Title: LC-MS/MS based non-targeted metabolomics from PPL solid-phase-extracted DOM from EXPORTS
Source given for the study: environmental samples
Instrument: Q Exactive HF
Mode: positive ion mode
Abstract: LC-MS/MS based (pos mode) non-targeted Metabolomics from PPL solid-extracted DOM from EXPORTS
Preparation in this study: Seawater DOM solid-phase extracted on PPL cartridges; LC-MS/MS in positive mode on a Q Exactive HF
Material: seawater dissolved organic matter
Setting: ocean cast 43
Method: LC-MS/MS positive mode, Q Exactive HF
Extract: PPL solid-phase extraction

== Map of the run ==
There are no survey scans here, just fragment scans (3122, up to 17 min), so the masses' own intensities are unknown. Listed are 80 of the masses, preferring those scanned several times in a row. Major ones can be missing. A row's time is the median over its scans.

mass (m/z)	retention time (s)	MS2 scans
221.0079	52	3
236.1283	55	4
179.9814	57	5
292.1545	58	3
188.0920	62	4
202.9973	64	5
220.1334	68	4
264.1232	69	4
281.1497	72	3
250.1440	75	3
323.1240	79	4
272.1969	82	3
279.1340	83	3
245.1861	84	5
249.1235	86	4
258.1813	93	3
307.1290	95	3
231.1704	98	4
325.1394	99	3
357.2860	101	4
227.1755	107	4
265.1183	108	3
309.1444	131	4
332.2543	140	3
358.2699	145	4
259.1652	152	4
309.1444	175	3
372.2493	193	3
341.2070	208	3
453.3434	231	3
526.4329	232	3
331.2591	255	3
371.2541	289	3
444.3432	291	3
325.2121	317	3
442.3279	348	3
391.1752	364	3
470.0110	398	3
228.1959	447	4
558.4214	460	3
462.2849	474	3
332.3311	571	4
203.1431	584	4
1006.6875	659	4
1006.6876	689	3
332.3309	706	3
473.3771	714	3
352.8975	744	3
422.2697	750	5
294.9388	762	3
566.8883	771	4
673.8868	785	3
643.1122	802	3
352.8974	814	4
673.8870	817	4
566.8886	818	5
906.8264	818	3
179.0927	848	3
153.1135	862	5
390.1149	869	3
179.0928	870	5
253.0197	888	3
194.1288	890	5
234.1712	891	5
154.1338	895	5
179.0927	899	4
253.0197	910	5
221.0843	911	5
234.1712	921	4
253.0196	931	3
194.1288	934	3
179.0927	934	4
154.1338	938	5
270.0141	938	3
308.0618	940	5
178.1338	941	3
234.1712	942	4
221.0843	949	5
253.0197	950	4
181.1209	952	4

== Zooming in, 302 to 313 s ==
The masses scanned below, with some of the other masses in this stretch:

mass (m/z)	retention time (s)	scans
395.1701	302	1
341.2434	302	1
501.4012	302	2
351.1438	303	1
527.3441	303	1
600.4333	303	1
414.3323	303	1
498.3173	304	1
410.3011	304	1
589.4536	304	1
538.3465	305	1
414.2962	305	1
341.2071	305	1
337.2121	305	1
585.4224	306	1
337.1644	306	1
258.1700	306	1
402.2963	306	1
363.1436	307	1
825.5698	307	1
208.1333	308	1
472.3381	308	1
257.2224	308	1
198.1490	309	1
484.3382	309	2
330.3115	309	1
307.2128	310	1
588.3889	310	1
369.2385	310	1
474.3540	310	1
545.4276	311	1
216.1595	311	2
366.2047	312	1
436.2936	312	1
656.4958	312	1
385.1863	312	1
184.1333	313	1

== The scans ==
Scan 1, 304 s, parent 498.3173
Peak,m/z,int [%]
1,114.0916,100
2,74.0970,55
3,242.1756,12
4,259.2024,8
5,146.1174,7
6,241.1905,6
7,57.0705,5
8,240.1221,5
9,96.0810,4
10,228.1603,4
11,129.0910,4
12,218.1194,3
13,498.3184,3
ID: Tentative composition C25H44N3O7+. Estimated probability 0.55.
Peak assignments: 498.3184 C25H44N3O7+ precursor; 259.2024 C13H27N2O3+; 242.1756 C13H24NO3+; 146.1174 C7H16NO2+; 114.0916 C6H12NO+; 74.0970 C4H12N+; 57.0705 C4H9+

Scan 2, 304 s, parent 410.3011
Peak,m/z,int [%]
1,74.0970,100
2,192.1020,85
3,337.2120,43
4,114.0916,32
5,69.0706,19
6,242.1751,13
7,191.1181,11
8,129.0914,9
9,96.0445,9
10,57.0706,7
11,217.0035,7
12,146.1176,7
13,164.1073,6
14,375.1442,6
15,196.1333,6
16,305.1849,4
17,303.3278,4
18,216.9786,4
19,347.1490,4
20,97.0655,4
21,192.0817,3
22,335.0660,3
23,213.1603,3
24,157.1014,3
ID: Tentative composition C22H40N3O4+. Estimated probability 0.59.
Peak assignments: 242.1751 C13H24NO3+; 196.1333 C11H18NO2+; 192.1020 C11H14NO2+; 191.1181 C11H15N2O+; 164.1073 C10H14NO+; 146.1176 C7H16NO2+; 129.0914 C7H13O2+; 114.0916 C6H12NO+; 96.0445 C5H6NO+; 74.0970 C4H12N+; 69.0706 C5H9+; 57.0706 C4H9+

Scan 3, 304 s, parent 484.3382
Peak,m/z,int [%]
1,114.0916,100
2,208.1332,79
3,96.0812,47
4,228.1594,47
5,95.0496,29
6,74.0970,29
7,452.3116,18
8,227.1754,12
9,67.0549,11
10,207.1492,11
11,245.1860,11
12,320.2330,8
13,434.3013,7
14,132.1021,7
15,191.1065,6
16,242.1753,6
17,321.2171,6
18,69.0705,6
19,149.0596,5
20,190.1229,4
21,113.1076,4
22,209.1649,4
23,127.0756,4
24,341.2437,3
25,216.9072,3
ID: Ion C25H46N3O6+, likely [M+H]+ of C25H45N3O6; structure open. Estimated probability 0.85.
Peak assignments: 245.1860 C12H25N2O3+; 242.1753 C13H24NO3+; 228.1594 C12H22NO3+; 227.1754 C12H23N2O2+; 208.1332 C12H18NO2+; 207.1492 C12H19N2O+; 191.1065 C12H15O2+; 190.1229 C12H16NO+; 149.0596 C9H9O2+; 132.1021 C6H14NO2+; 114.0916 C6H12NO+; 96.0812 C6H10N+; 95.0496 C6H7O+; 74.0970 C4H12N+; 69.0705 C5H9+; 67.0549 C5H7+

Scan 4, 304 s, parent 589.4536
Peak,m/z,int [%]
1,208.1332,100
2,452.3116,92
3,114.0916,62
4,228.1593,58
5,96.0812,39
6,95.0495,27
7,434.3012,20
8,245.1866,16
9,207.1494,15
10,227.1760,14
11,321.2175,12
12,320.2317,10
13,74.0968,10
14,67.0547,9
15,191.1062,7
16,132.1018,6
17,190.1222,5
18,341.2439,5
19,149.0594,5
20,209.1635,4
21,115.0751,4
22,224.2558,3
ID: Low-mass fragments fit 114.0916 C6H12NO+, 96.0812 C6H10N+, 95.0495 C6H7O+, 74.0968 C4H12N+, 67.0547 C5H7+. No formula scored well. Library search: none.

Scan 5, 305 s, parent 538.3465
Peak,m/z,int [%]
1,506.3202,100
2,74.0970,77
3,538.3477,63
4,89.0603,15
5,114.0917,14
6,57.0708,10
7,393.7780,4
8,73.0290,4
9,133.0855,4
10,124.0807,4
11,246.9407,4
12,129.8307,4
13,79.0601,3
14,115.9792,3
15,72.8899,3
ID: Low-mass fragments fit 114.0917 C6H12NO+, 89.0603 C4H9O2+, 74.0970 C4H12N+. Often a marker: 89.0603 (polyethylene glycol unit); isomers are possible. No formula scored well. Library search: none.

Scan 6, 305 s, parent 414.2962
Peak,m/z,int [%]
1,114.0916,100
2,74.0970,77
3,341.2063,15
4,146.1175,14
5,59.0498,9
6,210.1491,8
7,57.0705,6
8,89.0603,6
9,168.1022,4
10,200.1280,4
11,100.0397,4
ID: Ion C21H40N3O5+, likely [M+H]+ of C21H39N3O5; structure open. Estimated probability 0.76.
Peak assignments: 210.1491 C12H20NO2+; 168.1022 C9H14NO2+; 146.1175 C7H16NO2+; 114.0916 C6H12NO+; 74.0970 C4H12N+; 59.0498 C3H7O+; 57.0705 C4H9+

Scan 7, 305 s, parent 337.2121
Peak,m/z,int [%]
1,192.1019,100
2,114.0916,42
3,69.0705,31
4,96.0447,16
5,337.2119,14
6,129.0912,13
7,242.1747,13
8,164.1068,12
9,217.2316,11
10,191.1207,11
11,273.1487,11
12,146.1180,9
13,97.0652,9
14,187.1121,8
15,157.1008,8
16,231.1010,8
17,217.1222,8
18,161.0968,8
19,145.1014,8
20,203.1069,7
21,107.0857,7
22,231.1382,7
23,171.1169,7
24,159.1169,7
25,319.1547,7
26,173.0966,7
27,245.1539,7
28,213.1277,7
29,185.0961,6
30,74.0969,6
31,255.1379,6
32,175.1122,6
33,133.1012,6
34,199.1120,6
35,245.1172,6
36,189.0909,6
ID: Ion C18H29N2O4+, likely [M+H]+ of C18H28N2O4; structure open. Estimated probability 0.87.
Peak assignments: 337.2119 C18H29N2O4+ precursor; 273.1487 C17H21O3+; 255.1379 C17H19O2+; 245.1539 C16H21O2+; 245.1172 C15H17O3+; 231.1382 C15H19O2+; 217.1222 C14H17O2+; 213.1277 C15H17O+; 203.1069 C13H15O2+; 192.1019 C11H14NO2+; 189.0909 C12H13O2+; 187.1121 C13H15O+; 185.0961 C13H13O+; 175.1122 C12H15O+; 173.0966 C12H13O+; 171.1169 C13H15+; 164.1068 C10H14NO+; 161.0968 C11H13O+; 159.1169 C12H15+; 157.1008 C12H13+; 146.1180 C7H16NO2+; 145.1014 C11H13+; 133.1012 C10H13+; 129.0912 C7H13O2+; 114.0916 C6H12NO+; 107.0857 C8H11+; 97.0652 C6H9O+; 96.0447 C5H6NO+; 74.0969 C4H12N+; 69.0705 C5H9+

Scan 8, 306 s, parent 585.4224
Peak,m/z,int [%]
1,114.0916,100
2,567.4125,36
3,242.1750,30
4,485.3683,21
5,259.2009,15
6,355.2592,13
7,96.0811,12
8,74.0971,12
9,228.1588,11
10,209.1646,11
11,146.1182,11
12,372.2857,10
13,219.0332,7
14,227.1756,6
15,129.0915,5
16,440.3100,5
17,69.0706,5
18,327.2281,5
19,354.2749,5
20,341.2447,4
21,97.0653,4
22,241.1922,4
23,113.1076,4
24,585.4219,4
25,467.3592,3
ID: [M+H]+ of C30H56N4O7; a weak lead is COC(=O)CCCCCNC(=O)CCCCCNC(=O)CCCCCNC(=O)CCCCCNC(=O)OC(C)(C)C or something close to it. Estimated probability 0.51.
Possible structures for C30H56N4O7 [M+H]+ (probability): COC(=O)CCCCCNC(=O)CCCCCNC(=O)CCCCCNC(=O)CCCCCNC(=O)OC(C)(C)C (0.27); other (0.73)
Peak assignments: 585.4219 C30H57N4O7+ precursor; 567.4125 C30H55N4O6+; 341.2447 C18H33N2O4+; 327.2281 C17H31N2O4+; 242.1750 C13H24NO3+; 227.1756 C12H23N2O2+; 209.1646 C12H21N2O+; 146.1182 C7H16NO2+; 129.0915 C7H13O2+; 114.0916 C6H12NO+; 97.0653 C6H9O+; 96.0811 C6H10N+; 74.0971 C4H12N+; 69.0706 C5H9+

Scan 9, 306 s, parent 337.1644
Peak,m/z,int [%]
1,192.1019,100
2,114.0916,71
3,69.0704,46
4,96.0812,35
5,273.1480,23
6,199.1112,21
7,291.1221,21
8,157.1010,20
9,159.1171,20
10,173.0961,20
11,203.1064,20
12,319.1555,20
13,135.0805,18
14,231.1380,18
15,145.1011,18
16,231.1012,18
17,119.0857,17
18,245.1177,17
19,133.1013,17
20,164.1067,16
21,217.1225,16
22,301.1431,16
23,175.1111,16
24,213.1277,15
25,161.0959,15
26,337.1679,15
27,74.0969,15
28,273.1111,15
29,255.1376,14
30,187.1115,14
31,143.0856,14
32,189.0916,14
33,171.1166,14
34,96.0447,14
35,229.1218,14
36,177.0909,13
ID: Ion C18H25O6+, likely [M+H]+ of C18H24O6; structure open. Estimated probability 0.96.
Peak assignments: 337.1679 C18H25O6+ precursor; 319.1555 C18H23O5+; 245.1177 C15H17O3+; 231.1380 C15H19O2+; 217.1225 C14H17O2+; 213.1277 C15H17O+; 203.1064 C13H15O2+; 189.0916 C12H13O2+; 187.1115 C13H15O+; 177.0909 C11H13O2+; 173.0961 C12H13O+; 171.1166 C13H15+; 161.0959 C11H13O+; 159.1171 C12H15+; 157.1010 C12H13+; 145.1011 C11H13+; 143.0856 C11H11+; 135.0805 C9H11O+; 133.1013 C10H13+; 119.0857 C9H11+; 69.0704 C5H9+

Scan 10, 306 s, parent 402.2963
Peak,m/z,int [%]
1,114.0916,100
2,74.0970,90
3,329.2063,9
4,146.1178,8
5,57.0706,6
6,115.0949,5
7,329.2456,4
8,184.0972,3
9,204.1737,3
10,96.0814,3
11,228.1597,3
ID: Low-mass fragments fit 146.1178 C7H16NO2+, 114.0916 C6H12NO+, 74.0970 C4H12N+. Ranked ion formulas (unconfirmed): C20H40N3O5+, score 0.18. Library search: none.

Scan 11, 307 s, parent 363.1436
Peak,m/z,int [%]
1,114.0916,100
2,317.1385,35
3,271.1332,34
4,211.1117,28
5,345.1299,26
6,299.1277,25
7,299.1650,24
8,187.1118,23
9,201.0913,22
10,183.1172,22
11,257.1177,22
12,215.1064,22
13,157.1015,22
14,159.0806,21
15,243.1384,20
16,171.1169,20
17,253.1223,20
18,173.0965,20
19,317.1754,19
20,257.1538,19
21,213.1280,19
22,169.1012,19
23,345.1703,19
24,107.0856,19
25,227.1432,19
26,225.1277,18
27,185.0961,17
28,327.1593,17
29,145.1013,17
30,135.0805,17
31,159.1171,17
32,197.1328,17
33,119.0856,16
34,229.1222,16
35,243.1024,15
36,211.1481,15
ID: Ion C19H23O7+, likely [M+H]+ of C19H22O7; structure open. Estimated probability 0.94.
Peak assignments: 317.1385 C18H21O5+; 271.1332 C17H19O3+; 257.1538 C17H21O2+; 257.1177 C16H17O3+; 253.1223 C17H17O2+; 243.1384 C16H19O2+; 243.1024 C15H15O3+; 229.1222 C15H17O2+; 227.1432 C16H19O+; 225.1277 C16H17O+; 215.1064 C14H15O2+; 213.1280 C15H17O+; 211.1481 C16H19+; 211.1117 C15H15O+; 201.0913 C13H13O2+; 197.1328 C15H17+; 187.1118 C13H15O+; 185.0961 C13H13O+; 183.1172 C14H15+; 173.0965 C12H13O+; 171.1169 C13H15+; 169.1012 C13H13+; 159.1171 C12H15+; 159.0806 C11H11O+; 157.1015 C12H13+; 145.1013 C11H13+; 135.0805 C9H11O+; 119.0856 C9H11+; 107.0856 C8H11+

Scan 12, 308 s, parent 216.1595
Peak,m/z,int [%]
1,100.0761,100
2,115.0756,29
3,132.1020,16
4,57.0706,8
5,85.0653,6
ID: Level 3: related to the [M+H]+ ion of Val-C5:0, CCCCC(=O)NC(C(=O)O)C(C)C, with +CH2 (+14.0157 Da). Ion C11H22NO3+, neutral C11H21NO3. Most simply one more CH2 (methylated form or homolog), position undetermined.
Peak assignments: 132.1020 C6H14NO2+; 115.0756 C6H11O2+; 100.0761 C5H10NO+; 85.0653 C5H9O+; 57.0706 C4H9+

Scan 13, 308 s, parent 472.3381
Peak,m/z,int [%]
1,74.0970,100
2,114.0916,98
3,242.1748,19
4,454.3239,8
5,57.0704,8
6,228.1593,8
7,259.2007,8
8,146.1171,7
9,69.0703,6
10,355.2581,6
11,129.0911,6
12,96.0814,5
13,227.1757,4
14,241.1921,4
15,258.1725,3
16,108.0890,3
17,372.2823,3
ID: Ion C24H46N3O6+, likely [M+H]+ of C24H45N3O6; structure open. Estimated probability 0.96.
Peak assignments: 228.1593 C12H22NO3+; 227.1757 C12H23N2O2+; 146.1171 C7H16NO2+; 129.0911 C7H13O2+; 114.0916 C6H12NO+; 96.0814 C6H10N+; 74.0970 C4H12N+; 69.0703 C5H9+; 57.0704 C4H9+

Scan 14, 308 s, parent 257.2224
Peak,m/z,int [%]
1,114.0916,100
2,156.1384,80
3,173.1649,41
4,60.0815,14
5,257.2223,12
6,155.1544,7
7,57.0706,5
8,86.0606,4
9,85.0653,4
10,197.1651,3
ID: Composition C14H29N2O2+; not identified further. Estimated probability 0.99.
Peak assignments: 257.2223 C14H29N2O2+ precursor; 173.1649 C9H21N2O+; 156.1384 C9H18NO+; 155.1544 C9H19N2+; 114.0916 C6H12NO+; 86.0606 C4H8NO+; 85.0653 C5H9O+; 60.0815 C3H10N+; 57.0706 C4H9+

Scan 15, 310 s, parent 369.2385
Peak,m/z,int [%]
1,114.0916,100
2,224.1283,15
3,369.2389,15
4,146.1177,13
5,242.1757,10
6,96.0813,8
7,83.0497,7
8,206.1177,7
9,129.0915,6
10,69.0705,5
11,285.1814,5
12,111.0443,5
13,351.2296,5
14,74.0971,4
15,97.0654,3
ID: Composition C19H33N2O5+; not identified further. Estimated probability 1.00. Likely class: Fatty Acyls.
Peak assignments: 369.2389 C19H33N2O5+ precursor; 351.2296 C19H31N2O4+; 285.1814 C14H25N2O4+; 242.1757 C13H24NO3+; 224.1283 C12H18NO3+; 206.1177 C12H16NO2+; 146.1177 C7H16NO2+; 129.0915 C7H13O2+; 114.0916 C6H12NO+; 111.0443 C6H7O2+; 96.0813 C6H10N+; 83.0497 C5H7O+; 69.0705 C5H9+

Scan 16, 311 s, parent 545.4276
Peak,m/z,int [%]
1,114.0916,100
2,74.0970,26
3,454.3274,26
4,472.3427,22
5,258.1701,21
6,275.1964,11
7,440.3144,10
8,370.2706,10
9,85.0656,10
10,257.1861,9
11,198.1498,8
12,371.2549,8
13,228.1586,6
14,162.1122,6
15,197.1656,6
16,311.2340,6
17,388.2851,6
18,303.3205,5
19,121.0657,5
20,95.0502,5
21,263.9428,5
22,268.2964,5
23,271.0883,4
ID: Low-mass fragments fit 114.0916 C6H12NO+, 74.0970 C4H12N+. No formula scored well. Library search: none.

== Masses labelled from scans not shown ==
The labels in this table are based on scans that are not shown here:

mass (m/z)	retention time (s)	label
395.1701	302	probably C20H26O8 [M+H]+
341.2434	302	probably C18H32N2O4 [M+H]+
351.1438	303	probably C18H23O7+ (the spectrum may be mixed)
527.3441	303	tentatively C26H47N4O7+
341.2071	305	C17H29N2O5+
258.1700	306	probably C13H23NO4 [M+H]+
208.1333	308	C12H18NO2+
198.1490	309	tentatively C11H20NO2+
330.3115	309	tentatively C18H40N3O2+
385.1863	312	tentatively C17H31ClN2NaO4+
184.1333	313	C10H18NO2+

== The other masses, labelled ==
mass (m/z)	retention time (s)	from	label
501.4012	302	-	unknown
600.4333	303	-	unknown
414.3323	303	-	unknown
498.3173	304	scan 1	tentatively C25H44N3O7+
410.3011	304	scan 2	tentatively C22H40N3O4+
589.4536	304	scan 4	unknown
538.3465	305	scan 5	unknown
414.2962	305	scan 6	probably C21H39N3O5 [M+H]+
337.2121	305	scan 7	probably C18H28N2O4 [M+H]+
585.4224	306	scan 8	tentatively COC(=O)CCCCCNC(=O)CCCCCNC(=O)CCCCCNC(=O)CCCCCNC(=O)OC(C)(C)C or an isomer, C30H56N4O7 [M+H]+, usually a lab contaminant
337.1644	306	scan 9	probably C18H24O6 [M+H]+
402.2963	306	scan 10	unknown
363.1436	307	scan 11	probably C19H22O7 [M+H]+
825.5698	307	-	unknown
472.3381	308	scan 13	probably C24H45N3O6 [M+H]+
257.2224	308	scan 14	C14H29N2O2+
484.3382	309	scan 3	probably C25H45N3O6 [M+H]+
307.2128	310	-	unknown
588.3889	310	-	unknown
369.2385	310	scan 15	C19H33N2O5+
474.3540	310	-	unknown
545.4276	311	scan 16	unknown
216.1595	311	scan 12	probably C11H21NO3 [M+H]+
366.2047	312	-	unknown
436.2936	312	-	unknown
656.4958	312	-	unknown